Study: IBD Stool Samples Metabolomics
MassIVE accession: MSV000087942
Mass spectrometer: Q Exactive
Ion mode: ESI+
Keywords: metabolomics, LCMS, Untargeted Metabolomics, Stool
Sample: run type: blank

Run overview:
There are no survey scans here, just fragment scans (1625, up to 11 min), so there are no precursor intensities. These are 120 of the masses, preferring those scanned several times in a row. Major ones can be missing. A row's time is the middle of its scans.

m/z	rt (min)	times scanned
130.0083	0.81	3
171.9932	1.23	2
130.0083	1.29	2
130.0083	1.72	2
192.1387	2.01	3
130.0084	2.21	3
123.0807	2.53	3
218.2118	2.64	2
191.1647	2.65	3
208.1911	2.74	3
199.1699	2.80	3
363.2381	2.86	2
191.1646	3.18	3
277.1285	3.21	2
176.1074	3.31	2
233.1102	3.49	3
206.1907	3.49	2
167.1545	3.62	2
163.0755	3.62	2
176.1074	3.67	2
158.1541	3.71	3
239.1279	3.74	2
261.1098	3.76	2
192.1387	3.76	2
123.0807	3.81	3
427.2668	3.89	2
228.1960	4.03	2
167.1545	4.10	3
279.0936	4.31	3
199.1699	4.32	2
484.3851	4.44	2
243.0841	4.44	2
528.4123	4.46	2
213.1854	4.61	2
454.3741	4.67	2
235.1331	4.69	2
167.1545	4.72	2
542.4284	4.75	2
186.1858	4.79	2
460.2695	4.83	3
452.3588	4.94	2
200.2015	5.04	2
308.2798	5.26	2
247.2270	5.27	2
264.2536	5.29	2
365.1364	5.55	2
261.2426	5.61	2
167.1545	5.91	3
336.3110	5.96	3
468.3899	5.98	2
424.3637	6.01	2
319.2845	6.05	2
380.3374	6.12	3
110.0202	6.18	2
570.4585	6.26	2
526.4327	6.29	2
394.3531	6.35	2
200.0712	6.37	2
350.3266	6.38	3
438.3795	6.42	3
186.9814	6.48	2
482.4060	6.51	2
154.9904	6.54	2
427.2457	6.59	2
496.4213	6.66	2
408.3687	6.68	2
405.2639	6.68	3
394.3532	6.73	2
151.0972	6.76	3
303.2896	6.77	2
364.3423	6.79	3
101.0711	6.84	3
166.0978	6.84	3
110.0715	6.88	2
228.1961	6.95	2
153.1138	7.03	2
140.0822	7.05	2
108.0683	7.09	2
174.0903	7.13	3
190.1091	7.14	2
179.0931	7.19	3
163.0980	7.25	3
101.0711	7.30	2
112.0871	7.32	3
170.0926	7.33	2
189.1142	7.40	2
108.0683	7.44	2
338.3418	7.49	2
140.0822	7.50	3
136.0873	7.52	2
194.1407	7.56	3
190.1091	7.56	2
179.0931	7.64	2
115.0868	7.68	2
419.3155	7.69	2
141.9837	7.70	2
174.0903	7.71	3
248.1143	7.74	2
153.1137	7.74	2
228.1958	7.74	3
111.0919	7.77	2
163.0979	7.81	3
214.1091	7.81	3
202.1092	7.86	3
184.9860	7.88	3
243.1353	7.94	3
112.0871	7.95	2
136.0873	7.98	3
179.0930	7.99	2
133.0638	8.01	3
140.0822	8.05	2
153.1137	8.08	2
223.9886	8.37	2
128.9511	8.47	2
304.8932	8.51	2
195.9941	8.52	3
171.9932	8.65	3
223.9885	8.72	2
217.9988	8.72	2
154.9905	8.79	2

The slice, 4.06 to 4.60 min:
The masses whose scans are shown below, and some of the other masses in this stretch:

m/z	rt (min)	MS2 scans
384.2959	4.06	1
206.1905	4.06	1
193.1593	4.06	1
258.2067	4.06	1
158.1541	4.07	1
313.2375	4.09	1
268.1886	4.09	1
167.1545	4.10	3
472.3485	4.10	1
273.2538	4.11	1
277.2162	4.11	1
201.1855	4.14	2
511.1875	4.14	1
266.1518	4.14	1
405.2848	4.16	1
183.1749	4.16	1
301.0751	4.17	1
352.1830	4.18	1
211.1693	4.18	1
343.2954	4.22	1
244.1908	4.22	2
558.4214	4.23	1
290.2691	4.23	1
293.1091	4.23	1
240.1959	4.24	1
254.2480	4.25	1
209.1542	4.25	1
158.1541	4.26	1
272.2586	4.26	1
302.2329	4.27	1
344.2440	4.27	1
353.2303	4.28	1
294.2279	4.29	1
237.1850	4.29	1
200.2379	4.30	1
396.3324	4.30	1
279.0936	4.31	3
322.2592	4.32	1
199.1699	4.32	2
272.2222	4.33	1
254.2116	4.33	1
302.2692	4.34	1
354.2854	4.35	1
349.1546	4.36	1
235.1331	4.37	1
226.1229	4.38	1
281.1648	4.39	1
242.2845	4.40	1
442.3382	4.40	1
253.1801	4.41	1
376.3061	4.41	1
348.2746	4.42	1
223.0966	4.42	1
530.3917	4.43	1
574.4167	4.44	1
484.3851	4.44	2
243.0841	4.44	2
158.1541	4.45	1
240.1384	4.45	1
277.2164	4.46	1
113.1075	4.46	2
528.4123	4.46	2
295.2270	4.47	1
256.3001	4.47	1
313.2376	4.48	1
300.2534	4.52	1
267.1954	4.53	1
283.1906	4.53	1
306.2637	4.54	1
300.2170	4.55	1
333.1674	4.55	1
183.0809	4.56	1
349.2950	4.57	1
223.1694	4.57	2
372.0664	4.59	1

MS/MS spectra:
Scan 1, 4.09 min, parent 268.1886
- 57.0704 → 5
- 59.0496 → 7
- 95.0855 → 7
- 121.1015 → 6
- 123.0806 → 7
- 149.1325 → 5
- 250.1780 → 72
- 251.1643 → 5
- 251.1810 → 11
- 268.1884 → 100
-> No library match. Tentative formulas, best first: C13H27NNaO3+, score 0.35. Precursor loses H2O to 250.1780. Fragments with one fitting formula: 59.0496 C3H7O+, 57.0704 C4H9+.

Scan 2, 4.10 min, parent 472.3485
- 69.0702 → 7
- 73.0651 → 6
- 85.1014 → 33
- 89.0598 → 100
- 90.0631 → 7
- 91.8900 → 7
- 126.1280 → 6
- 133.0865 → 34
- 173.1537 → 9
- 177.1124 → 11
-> Tentatively CCCCCCOCCOCCOCCOCCOCCOCCOCCOCCO (C22H46O9, [M+NH4]+). Likely class: Organooxygen compounds.
Peaks: 69.0702: C5H9+ | 73.0651: C4H9O+ | 85.1014: C6H13+ | 89.0598: C4H9O2+ | 133.0865: C6H13O3+ | 173.1537: C10H21O2+ | 177.1124: C8H17O4+
Ranked candidates for C22H46O9 [M+NH4]+: CCCCCCOCCOCCOCCOCCOCCOCCOCCOCCO: 0.55 | CCC(C)CCOCCOCCOCCOCCOCCOCCOCCOCCO: 0.08 | something else: 0.37

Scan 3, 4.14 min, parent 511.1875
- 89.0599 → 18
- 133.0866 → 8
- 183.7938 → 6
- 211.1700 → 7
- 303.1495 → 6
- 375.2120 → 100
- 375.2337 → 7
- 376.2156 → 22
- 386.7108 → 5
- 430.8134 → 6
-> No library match. Tentative formulas, best first: C25H32N2NaO6S+, score 0.24. Fragments with one fitting formula: 133.0866 C6H13O3+, 89.0599 C4H9O2+.

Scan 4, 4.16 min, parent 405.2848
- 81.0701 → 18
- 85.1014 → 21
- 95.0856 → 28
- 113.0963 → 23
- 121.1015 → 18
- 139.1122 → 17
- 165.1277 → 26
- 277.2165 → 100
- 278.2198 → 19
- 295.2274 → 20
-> Likely formula C21H40O7 ([M+H]+, ion C21H41O7+). Likely class: Fatty Acyls.
Peaks: 81.0701: C6H9+ | 85.1014: C6H13+ | 95.0856: C7H11+ | 113.0963: C7H13O+ | 121.1015: C9H13+ | 139.1122: C9H15O+ | 165.1277: C11H17O+ | 277.2165: C18H29O2+ | 295.2274: C18H31O3+

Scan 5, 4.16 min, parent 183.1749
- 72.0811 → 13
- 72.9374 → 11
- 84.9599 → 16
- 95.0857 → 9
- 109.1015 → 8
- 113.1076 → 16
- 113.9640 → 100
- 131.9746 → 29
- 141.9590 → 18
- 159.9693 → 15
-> Tentative composition C12H23O+. This ion alone may not settle the call. Some main peaks are unassigned, so the spectrum may be mixed.

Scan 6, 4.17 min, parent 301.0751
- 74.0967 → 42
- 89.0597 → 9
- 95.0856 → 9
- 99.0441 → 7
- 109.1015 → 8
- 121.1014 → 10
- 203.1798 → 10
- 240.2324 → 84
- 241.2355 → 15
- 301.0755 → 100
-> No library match. Formula: undetermined. Fragments with one fitting formula: 121.1014 C9H13+, 109.1015 C8H13+, 99.0441 C5H7O2+, 95.0856 C7H11+, 89.0597 C4H9O2+, 74.0967 C4H12N+.

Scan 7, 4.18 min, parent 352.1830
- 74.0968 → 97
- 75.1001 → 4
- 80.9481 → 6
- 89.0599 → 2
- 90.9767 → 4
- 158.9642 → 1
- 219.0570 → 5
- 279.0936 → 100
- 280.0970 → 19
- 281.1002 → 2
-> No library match. Tentative formulas, best first: C23H27ClN+, score 0.34. Fragments with one fitting formula: 74.0968 C4H12N+.

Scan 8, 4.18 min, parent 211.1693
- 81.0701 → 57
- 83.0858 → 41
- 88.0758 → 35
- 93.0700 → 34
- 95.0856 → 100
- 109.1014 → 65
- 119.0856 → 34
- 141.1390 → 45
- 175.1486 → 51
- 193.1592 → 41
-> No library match. Formula: undetermined. Precursor loses H2O to 193.1592, 2 H2O to 175.1486. Fragments with one fitting formula: 141.1390 C8H17N2+, 109.1014 C8H13+, 95.0856 C7H11+, 93.0700 C7H9+, 83.0858 C6H11+, 81.0701 C6H9+.

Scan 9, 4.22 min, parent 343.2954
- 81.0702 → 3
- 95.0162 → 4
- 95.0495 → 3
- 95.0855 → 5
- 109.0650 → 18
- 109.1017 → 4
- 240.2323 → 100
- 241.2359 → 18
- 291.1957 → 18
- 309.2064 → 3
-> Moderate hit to Lauramidopropyl betaine, CCCCCCCCCCCC(=O)NCCC[N+](C)(C)CC(=O)O; C19H39N2O3 as [M]+. The formula is firmer than the structure. Chain, branch and double-bond positions are not determined.
Peaks: 95.0855: C7H11+ | 109.1017: C8H13+ | 240.2323: C15H30NO+

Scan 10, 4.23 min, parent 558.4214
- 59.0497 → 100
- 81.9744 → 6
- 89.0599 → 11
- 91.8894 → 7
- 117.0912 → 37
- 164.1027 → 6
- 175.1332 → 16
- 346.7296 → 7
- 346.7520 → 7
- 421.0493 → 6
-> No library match. Formula: undetermined. Fragments with one fitting formula: 117.0912 C6H13O2+, 89.0599 C4H9O2+, 59.0497 C3H7O+.

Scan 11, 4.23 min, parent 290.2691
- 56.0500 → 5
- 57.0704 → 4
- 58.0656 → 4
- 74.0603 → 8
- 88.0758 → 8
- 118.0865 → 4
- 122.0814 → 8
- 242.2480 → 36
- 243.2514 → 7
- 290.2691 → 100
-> Composition C16H36NO3+; not identified further. Likely class: Organonitrogen compounds.
Peaks: 56.0500: C3H6N+ | 57.0704: C4H9+ | 58.0656: C3H8N+ | 74.0603: C3H8NO+ | 88.0758: C4H10NO+ | 118.0865: C5H12NO2+ | 122.0814: C4H12NO3+ | 242.2480: C15H32NO+ | 290.2691: precursor

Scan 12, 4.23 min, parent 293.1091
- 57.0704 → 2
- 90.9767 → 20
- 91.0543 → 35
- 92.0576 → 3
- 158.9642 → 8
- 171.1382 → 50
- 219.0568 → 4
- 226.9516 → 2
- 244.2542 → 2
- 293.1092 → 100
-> Composition C19H18OP+; not identified further.

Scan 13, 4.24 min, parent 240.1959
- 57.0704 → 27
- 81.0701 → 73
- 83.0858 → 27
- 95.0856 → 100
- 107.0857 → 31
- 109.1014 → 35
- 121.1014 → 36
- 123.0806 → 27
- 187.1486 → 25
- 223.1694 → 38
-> Composition C14H26NO2+; not identified further.
Peaks: 57.0704: C4H9+ | 81.0701: C6H9+ | 83.0858: C6H11+ | 95.0856: C7H11+ | 107.0857: C8H11+ | 109.1014: C8H13+ | 121.1014: C9H13+ | 123.0806: C8H11O+ | 187.1486: C14H19+ | 223.1694: C14H23O2+

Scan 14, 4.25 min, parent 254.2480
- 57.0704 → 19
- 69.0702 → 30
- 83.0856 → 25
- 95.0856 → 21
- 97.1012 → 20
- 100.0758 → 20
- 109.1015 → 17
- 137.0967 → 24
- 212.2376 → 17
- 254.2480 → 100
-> Composition C16H32NO+; not identified further.
Peaks: 57.0704: C4H9+ | 69.0702: C5H9+ | 83.0856: C6H11+ | 95.0856: C7H11+ | 97.1012: C7H13+ | 100.0758: C5H10NO+ | 109.1015: C8H13+ | 137.0967: C9H13O+ | 212.2376: C14H30N+ | 254.2480: precursor

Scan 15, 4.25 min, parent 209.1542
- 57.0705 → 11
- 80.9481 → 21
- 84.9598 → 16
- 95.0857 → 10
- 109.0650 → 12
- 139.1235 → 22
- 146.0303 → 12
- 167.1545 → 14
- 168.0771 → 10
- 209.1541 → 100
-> Tentative composition C13H21O2+.
Peaks: 57.0705: C4H9+ | 95.0857: C7H11+ | 109.0650: C7H9O+ | 209.1541: precursor

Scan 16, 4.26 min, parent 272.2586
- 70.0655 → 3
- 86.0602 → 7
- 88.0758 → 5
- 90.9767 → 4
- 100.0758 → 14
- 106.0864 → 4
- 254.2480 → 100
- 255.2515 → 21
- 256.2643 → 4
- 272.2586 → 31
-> Likely formula C16H33NO2 ([M+H]+, ion C16H34NO2+).
Peaks: 86.0602: C4H8NO+ | 88.0758: C4H10NO+ | 100.0758: C5H10NO+ | 106.0864: C4H12NO2+ | 254.2480: C16H32NO+ | 272.2586: precursor
Ranked candidates for C16H33NO2 [M+H]+: CCCCCCCCCCCCN1CCOC(O)C1 (in silico): 0.11 | something else: 0.89

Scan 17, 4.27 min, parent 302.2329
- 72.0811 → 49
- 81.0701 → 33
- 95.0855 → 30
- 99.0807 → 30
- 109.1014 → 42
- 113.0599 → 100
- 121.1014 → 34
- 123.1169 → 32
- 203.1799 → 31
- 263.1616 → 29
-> Composition C16H32NO4+; not identified further.
Peaks: 81.0701: C6H9+ | 95.0855: C7H11+ | 99.0807: C6H11O+ | 109.1014: C8H13+ | 113.0599: C6H9O2+ | 121.1014: C9H13+ | 123.1169: C9H15+ | 203.1799: C15H23+

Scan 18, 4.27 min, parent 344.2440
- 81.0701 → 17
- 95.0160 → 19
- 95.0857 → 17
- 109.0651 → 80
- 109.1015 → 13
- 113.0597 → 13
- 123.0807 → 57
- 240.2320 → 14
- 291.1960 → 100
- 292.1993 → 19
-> Likely formula C18H30O5 ([M+NH4]+, ion C18H34NO5+).
Peaks: 81.0701: C6H9+ | 95.0857: C7H11+ | 109.0651: C7H9O+ | 109.1015: C8H13+ | 113.0597: C6H9O2+ | 123.0807: C8H11O+ | 240.2320: C15H30NO+ | 291.1960: C18H27O3+

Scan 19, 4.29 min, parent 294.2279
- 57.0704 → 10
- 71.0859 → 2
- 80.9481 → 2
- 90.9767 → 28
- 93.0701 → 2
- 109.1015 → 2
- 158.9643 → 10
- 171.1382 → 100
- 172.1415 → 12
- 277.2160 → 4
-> Composition C14H32NO5+; not identified further. Some main peaks are unassigned, so the spectrum may be mixed.

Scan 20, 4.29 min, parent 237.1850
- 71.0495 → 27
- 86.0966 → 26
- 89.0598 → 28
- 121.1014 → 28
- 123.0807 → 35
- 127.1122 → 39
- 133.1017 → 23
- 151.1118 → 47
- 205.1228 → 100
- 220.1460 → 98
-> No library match. Formula: undetermined. Fragments with one fitting formula: 151.1118 C10H15O+, 133.1017 C10H13+, 127.1122 C8H15O+, 123.0807 C8H11O+, 121.1014 C9H13+, 89.0598 C4H9O2+, 86.0966 C5H12N+, 71.0495 C4H7O+.

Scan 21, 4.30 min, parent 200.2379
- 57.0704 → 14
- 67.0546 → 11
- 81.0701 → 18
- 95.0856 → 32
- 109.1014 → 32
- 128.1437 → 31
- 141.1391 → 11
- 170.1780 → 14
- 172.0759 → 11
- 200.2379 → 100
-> Tentative composition C13H30N+. This scan alone may not settle the call.

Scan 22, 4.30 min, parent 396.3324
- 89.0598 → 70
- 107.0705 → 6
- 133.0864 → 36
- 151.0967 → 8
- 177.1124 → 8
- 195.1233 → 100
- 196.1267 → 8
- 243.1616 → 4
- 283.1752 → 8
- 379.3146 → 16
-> Likely formula C20H42O6 ([M+NH4]+, ion C20H46NO6+).
Peaks: 89.0598: C4H9O2+ | 107.0705: C4H11O3+ | 133.0864: C6H13O3+ | 151.0967: C6H15O4+ | 177.1124: C8H17O4+ | 195.1233: C8H19O5+
Ranked candidates for C20H42O6 [M+NH4]+: OCCCCCCCCCCCCOCCOCCOCCOCCO: 0.11 | CCCCCCCCCCCC(O)OCCOCCOCCOCCO (in silico): 0.03 | something else: 0.86

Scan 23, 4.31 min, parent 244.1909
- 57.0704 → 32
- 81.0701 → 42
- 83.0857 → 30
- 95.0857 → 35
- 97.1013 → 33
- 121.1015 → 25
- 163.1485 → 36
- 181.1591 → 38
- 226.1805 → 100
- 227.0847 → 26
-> Composition C13H26NO3+; not identified further.
Peaks: 57.0704: C4H9+ | 81.0701: C6H9+ | 83.0857: C6H11+ | 95.0857: C7H11+ | 97.1013: C7H13+ | 121.1015: C9H13+ | 163.1485: C12H19+ | 181.1591: C12H21O+ | 226.1805: C13H24NO2+

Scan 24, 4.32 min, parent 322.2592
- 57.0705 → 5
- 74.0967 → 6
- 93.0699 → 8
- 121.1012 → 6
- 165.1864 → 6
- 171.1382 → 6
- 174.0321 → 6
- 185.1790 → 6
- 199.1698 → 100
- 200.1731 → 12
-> Likely formula C16H32O5 ([M+NH4]+, ion C16H36NO5+). Some main peaks are unassigned, so the spectrum may be mixed.

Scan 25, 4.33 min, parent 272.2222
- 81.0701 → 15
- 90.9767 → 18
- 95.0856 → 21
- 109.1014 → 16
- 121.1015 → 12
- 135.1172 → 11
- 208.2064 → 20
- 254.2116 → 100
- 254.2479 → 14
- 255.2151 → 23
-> Likely formula C15H29NO3 ([M+H]+, ion C15H30NO3+).
Peaks: 81.0701: C6H9+ | 95.0856: C7H11+ | 109.1014: C8H13+ | 121.1015: C9H13+ | 135.1172: C10H15+ | 208.2064: C14H26N+ | 254.2116: C15H28NO2+

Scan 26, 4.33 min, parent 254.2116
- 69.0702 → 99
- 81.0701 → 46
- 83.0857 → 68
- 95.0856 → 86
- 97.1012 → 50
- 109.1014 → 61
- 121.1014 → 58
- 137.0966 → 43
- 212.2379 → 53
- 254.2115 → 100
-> Comes out with scan 25, and together they fit one molecule, C15H29NO3, as [M+H]+ there and [M+H-H2O]+ here. So this ion is probably C15H28NO2+.
Peaks: 69.0702: C5H9+ | 81.0701: C6H9+ | 83.0857: C6H11+ | 95.0856: C7H11+ | 97.1012: C7H13+ | 109.1014: C8H13+ | 121.1014: C9H13+ | 137.0966: C9H13O+ | 254.2115: precursor

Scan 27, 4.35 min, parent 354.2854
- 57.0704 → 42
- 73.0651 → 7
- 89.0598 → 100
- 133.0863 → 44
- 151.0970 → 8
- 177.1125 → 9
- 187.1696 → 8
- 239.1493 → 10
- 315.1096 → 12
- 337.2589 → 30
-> Likely formula C17H36O6 ([M+NH4]+, ion C17H40NO6+).
Peaks: 57.0704: C4H9+ | 73.0651: C4H9O+ | 89.0598: C4H9O2+ | 133.0863: C6H13O3+ | 151.0970: C6H15O4+ | 177.1125: C8H17O4+ | 187.1696: C11H23O2+ | 239.1493: C10H23O6+ | 337.2589: C17H37O6+
Ranked candidates for C17H36O6 [M+NH4]+: 2-[2-[2-[2-(2-heptoxyethoxy)ethoxy]ethoxy]ethoxy]ethanol, CCCCCCCOCCOCCOCCOCCOCCO: 0.17 | CCC(C)CCCOCCOCCOCCOCCOCCO: 0.06 | CC(C)CCCCOCCOCCOCCOCCOCCO: 0.05 | something else: 0.72

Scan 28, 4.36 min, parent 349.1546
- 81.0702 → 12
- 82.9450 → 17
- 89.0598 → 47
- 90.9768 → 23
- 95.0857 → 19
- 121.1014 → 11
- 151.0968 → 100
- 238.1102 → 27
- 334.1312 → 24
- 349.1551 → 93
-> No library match. Formula: undetermined. Fragments with one fitting formula: 151.0968 C6H15O4+, 121.1014 C9H13+, 95.0857 C7H11+, 89.0598 C4H9O2+, 81.0702 C6H9+.

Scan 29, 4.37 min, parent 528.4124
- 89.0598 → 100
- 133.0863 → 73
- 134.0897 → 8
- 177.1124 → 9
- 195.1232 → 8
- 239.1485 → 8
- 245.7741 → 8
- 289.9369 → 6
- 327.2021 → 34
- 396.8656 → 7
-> Likely formula C26H54O9 ([M+NH4]+, ion C26H58NO9+).
Peaks: 89.0598: C4H9O2+ | 133.0863: C6H13O3+ | 177.1124: C8H17O4+ | 195.1232: C8H19O5+ | 239.1485: C10H23O6+ | 327.2021: C14H31O8+
Ranked candidates for C26H54O9 [M+NH4]+: CCCCCCCCCCC(O)COCCOCCOCCOCCOCCOCCOCCO: 0.15 | OCCCCCCCCCCCCOCCOCCOCCOCCOCCOCCOCCO (in silico): 0.05 | CCCCCCCCCCCC(O)OCCOCCOCCOCCOCCOCCOCCO (in silico): 0.03 | something else: 0.77

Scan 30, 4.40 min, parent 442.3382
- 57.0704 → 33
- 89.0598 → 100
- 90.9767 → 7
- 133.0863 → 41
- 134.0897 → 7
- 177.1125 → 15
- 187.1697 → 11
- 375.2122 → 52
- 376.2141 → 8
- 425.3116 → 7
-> Likely formula C21H44O8 ([M+NH4]+, ion C21H48NO8+).
Peaks: 57.0704: C4H9+ | 89.0598: C4H9O2+ | 133.0863: C6H13O3+ | 177.1125: C8H17O4+ | 187.1697: C11H23O2+ | 425.3116: C21H45O8+
Ranked candidates for C21H44O8 [M+NH4]+: CCCCCCCOCCOCCOCCOCCOCCOCCOCCO: 0.48 | CCC(C)CCCOCCOCCOCCOCCOCCOCCOCCO: 0.06 | something else: 0.46

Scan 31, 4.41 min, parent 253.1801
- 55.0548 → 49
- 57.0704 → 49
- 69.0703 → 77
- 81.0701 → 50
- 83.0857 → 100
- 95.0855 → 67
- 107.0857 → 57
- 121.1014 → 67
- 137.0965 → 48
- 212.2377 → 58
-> Likely formula C15H24O3 ([M+H]+, ion C15H25O3+).
Peaks: 55.0548: C4H7+ | 57.0704: C4H9+ | 69.0703: C5H9+ | 81.0701: C6H9+ | 83.0857: C6H11+ | 95.0855: C7H11+ | 107.0857: C8H11+ | 121.1014: C9H13+ | 137.0965: C9H13O+

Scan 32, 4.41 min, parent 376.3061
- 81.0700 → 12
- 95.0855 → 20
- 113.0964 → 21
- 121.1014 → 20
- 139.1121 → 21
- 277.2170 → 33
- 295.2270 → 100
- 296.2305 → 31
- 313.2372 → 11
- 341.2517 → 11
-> Tentative composition C20H42NO5+.
Peaks: 81.0700: C6H9+ | 95.0855: C7H11+ | 113.0964: C7H13O+ | 121.1014: C9H13+ | 139.1121: C9H15O+ | 277.2170: C18H29O2+ | 295.2270: C18H31O3+ | 313.2372: C18H33O4+

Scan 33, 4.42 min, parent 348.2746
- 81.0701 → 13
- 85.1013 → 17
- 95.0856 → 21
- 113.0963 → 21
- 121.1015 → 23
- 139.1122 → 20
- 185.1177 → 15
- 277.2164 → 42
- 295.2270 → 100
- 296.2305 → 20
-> A weak lead: FA 18:1;O3, C18H34O5, [M+NH4]+.
Peaks: 81.0701: C6H9+ | 85.1013: C6H13+ | 95.0856: C7H11+ | 113.0963: C7H13O+ | 121.1015: C9H13+ | 139.1122: C9H15O+ | 185.1177: C10H17O3+ | 277.2164: C18H29O2+ | 295.2270: C18H31O3+

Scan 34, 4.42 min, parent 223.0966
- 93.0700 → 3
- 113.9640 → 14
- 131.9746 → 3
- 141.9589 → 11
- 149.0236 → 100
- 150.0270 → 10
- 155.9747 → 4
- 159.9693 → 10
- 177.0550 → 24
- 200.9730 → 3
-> Diethyl phthalate, CCOC(=O)c1ccccc1C(=O)OCC; C12H14O4, [M+H]+. No standard was run. Likely class: Benzene and substituted derivatives.
Peaks: 149.0236: C8H5O3+ | 177.0550: C10H9O3+
Ranked candidates for C12H14O4 [M+H]+: Diethyl phthalate, CCOC(=O)c1ccccc1C(=O)OCC: 0.93 | something else: 0.07

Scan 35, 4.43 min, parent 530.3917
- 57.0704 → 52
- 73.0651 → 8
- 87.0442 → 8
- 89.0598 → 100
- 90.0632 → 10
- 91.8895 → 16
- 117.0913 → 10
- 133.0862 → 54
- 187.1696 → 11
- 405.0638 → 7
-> Tentatively CCCCCCCOCCOCCOCCOCCOCCOCCOCCOCCOCCO (C25H52O10, [M+NH4]+). Likely class: Organooxygen compounds.
Peaks: 57.0704: C4H9+ | 73.0651: C4H9O+ | 87.0442: C4H7O2+ | 89.0598: C4H9O2+ | 117.0913: C6H13O2+ | 133.0862: C6H13O3+ | 187.1696: C11H23O2+
Ranked candidates for C25H52O10 [M+NH4]+: CCCCCCCOCCOCCOCCOCCOCCOCCOCCOCCOCCO: 0.62 | something else: 0.38

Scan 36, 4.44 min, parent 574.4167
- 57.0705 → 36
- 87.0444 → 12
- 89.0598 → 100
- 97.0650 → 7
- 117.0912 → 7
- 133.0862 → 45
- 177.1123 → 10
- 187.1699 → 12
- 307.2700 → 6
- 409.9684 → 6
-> Tentatively CCCCCCCOCCOCCOCCOCCOCCOCCOCCOCCOCCOCCO (C27H56O11, [M+NH4]+).
Peaks: 57.0705: C4H9+ | 87.0444: C4H7O2+ | 89.0598: C4H9O2+ | 97.0650: C6H9O+ | 117.0912: C6H13O2+ | 133.0862: C6H13O3+ | 177.1123: C8H17O4+ | 187.1699: C11H23O2+
Ranked candidates for C27H56O11 [M+NH4]+: CCCCCCCOCCOCCOCCOCCOCCOCCOCCOCCOCCOCCO: 0.62 | something else: 0.38

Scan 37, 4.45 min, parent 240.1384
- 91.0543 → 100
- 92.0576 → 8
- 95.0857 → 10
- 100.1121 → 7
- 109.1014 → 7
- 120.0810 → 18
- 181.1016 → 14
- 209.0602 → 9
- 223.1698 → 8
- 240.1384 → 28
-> Likely formula C16H17NO ([M+H]+, ion C16H18NO+).
Peaks: 91.0543: C7H7+ | 95.0857: C7H11+ | 109.1014: C8H13+ | 120.0810: C8H10N+ | 181.1016: C14H13+ | 240.1384: precursor
Ranked candidates for C16H17NO [M+H]+: N,N-dibenzylacetamide, CC(=O)N(Cc1ccccc1)Cc1ccccc1: 0.46 | something else: 0.54

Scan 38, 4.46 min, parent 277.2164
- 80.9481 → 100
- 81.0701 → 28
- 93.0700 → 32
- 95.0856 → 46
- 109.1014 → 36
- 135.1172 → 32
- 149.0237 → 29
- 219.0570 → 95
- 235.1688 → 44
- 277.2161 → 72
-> Composition C18H29O2+; not identified further.
Peaks: 81.0701: C6H9+ | 93.0700: C7H9+ | 95.0856: C7H11+ | 109.1014: C8H13+ | 135.1172: C10H15+ | 235.1688: C15H23O2+ | 277.2161: precursor

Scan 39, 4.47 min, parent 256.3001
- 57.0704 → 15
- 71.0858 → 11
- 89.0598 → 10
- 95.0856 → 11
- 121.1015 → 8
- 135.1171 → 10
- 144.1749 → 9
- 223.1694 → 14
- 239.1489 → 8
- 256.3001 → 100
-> Tentative composition C17H38N+.

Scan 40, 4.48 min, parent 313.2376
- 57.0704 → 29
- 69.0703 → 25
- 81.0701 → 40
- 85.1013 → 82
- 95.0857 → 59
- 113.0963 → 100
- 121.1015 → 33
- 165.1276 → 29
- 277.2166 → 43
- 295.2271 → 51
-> Elutes with scan 33, and together they fit one molecule, C18H34O5, as [M+NH4]+ there and [M+H-H2O]+ here. So this ion is probably C18H33O4+.
Peaks: 57.0704: C4H9+ | 69.0703: C5H9+ | 81.0701: C6H9+ | 85.1013: C6H13+ | 95.0857: C7H11+ | 113.0963: C7H13O+ | 121.1015: C9H13+ | 165.1276: C11H17O+ | 277.2166: C18H29O2+ | 295.2271: C18H31O3+

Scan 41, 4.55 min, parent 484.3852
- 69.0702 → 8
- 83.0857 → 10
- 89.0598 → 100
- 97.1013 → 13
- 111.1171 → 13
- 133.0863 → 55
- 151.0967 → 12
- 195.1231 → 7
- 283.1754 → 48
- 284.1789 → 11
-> Likely formula C24H50O8 ([M+NH4]+, ion C24H54NO8+).
Peaks: 69.0702: C5H9+ | 83.0857: C6H11+ | 89.0598: C4H9O2+ | 97.1013: C7H13+ | 111.1171: C8H15+ | 133.0863: C6H13O3+ | 151.0967: C6H15O4+ | 195.1231: C8H19O5+ | 283.1754: C12H27O7+
Ranked candidates for C24H50O8 [M+NH4]+: OCCCCCCCCCCCCOCCOCCOCCOCCOCCOCCO: 0.26 | CCCCCCCCCCC(O)COCCOCCOCCOCCOCCOCCO: 0.06 | something else: 0.68

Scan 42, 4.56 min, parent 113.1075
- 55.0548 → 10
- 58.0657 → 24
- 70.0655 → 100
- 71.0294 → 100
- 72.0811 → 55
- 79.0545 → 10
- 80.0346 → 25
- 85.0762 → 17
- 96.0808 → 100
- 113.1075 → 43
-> Composition C6H13N2+; not identified further.
Peaks: 55.0548: C4H7+ | 58.0657: C3H8N+ | 70.0655: C4H8N+ | 72.0811: C4H10N+ | 85.0762: C4H9N2+ | 96.0808: C6H10N+ | 113.1075: precursor

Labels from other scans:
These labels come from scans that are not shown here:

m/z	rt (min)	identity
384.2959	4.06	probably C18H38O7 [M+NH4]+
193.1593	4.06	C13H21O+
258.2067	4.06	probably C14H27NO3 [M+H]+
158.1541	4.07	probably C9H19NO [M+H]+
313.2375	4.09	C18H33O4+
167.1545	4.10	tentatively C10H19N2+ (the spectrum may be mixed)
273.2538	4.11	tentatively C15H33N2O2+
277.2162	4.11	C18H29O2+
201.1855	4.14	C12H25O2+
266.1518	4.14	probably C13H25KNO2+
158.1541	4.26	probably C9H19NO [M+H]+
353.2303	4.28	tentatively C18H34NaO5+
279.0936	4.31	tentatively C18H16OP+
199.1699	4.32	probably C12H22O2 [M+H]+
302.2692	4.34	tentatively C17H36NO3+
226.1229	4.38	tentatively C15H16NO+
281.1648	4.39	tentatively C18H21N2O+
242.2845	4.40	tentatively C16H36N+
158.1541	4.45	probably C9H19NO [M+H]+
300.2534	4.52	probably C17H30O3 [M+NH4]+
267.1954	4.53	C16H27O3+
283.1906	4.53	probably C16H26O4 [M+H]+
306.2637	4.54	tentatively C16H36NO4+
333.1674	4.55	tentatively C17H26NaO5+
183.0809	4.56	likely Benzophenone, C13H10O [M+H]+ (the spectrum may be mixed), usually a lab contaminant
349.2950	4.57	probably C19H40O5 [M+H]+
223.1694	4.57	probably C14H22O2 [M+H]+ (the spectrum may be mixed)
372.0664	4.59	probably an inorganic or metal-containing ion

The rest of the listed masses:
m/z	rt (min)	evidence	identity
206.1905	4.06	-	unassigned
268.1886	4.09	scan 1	unassigned
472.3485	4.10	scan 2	tentatively CCCCCCOCCOCCOCCOCCOCCOCCOCCOCCO, C22H46O9 [M+NH4]+, usually a lab contaminant
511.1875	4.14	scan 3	unassigned
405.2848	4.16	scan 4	probably C21H40O7 [M+H]+
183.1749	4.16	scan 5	tentatively C12H23O+ (the spectrum may be mixed)
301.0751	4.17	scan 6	unassigned
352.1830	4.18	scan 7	unassigned
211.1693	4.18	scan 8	unassigned
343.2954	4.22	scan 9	tentatively Lauramidopropyl betaine or an isomer, C19H39N2O3 [M]+, usually a lab contaminant
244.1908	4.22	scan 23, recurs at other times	C13H26NO3+ (perhaps background, or a peak's tail)
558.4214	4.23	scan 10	unassigned
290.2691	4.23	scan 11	C16H36NO3+
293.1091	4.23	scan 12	probably C19H18OP+
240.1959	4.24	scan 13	C14H26NO2+
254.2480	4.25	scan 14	C16H32NO+
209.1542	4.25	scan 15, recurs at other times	tentatively C13H21O2+ (perhaps background, or a peak's tail)
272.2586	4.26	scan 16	probably C16H33NO2 [M+H]+
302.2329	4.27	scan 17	C16H32NO4+
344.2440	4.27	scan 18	probably C18H30O5 [M+NH4]+
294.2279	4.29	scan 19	probably C14H32NO5+ (the spectrum may be mixed)
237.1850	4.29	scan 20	unassigned
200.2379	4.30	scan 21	tentatively C13H30N+
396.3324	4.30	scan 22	probably C20H42O6 [M+NH4]+
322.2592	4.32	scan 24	probably C16H32O5 [M+NH4]+ (the spectrum may be mixed)
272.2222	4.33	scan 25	probably C15H29NO3 [M+H]+
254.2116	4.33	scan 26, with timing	probably [M+H-H2O]+ of the molecule that gives 272.2222 (C15H29NO3)
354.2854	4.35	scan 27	probably C17H36O6 [M+NH4]+
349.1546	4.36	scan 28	unassigned
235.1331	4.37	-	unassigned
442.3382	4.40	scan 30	probably C21H44O8 [M+NH4]+
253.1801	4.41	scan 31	probably C15H24O3 [M+H]+
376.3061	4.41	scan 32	tentatively C20H42NO5+
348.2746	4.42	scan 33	tentatively FA 18:1;O3, C18H34O5 [M+NH4]+
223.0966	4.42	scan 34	Diethyl phthalate, C12H14O4 [M+H]+, usually a lab contaminant
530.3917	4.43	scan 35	tentatively CCCCCCCOCCOCCOCCOCCOCCOCCOCCOCCOCCO, C25H52O10 [M+NH4]+, usually a lab contaminant
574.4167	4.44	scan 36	tentatively CCCCCCCOCCOCCOCCOCCOCCOCCOCCOCCOCCOCCO, C27H56O11 [M+NH4]+, usually a lab contaminant
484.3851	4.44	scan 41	probably C24H50O8 [M+NH4]+
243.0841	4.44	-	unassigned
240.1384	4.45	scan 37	probably C16H17NO [M+H]+
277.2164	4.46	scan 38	C18H29O2+
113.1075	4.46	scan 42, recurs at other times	C6H13N2+ (perhaps background, or a peak's tail)
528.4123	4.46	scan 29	probably C26H54O9 [M+NH4]+
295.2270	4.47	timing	probably [M+H-2H2O]+ of the molecule that gives 348.2746 (tentatively FA 18:1;O3)
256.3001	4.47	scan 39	tentatively C17H38N+
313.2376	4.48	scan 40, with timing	probably [M+H-H2O]+ of the molecule that gives 348.2746 (tentatively FA 18:1;O3)
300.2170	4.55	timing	probably [M+NH4]+ of the molecule that gives 283.1906 (C16H26O4)

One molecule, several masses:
- At 4.33 min, 2 masses probably come from one molecule, C15H29NO3: 272.2222 [M+H]+ and 254.2116 [M+H-H2O]+.
- At 4.42 min, 3 masses probably come from one molecule, tentatively FA 18:1;O3 (C18H34O5): 348.2746 [M+NH4]+, 313.2376 [M+H-H2O]+ and 295.2270 [M+H-2H2O]+.
- At 4.53 min, 2 masses probably come from one molecule, C16H26O4: 283.1906 [M+H]+ and 300.2170 [M+NH4]+.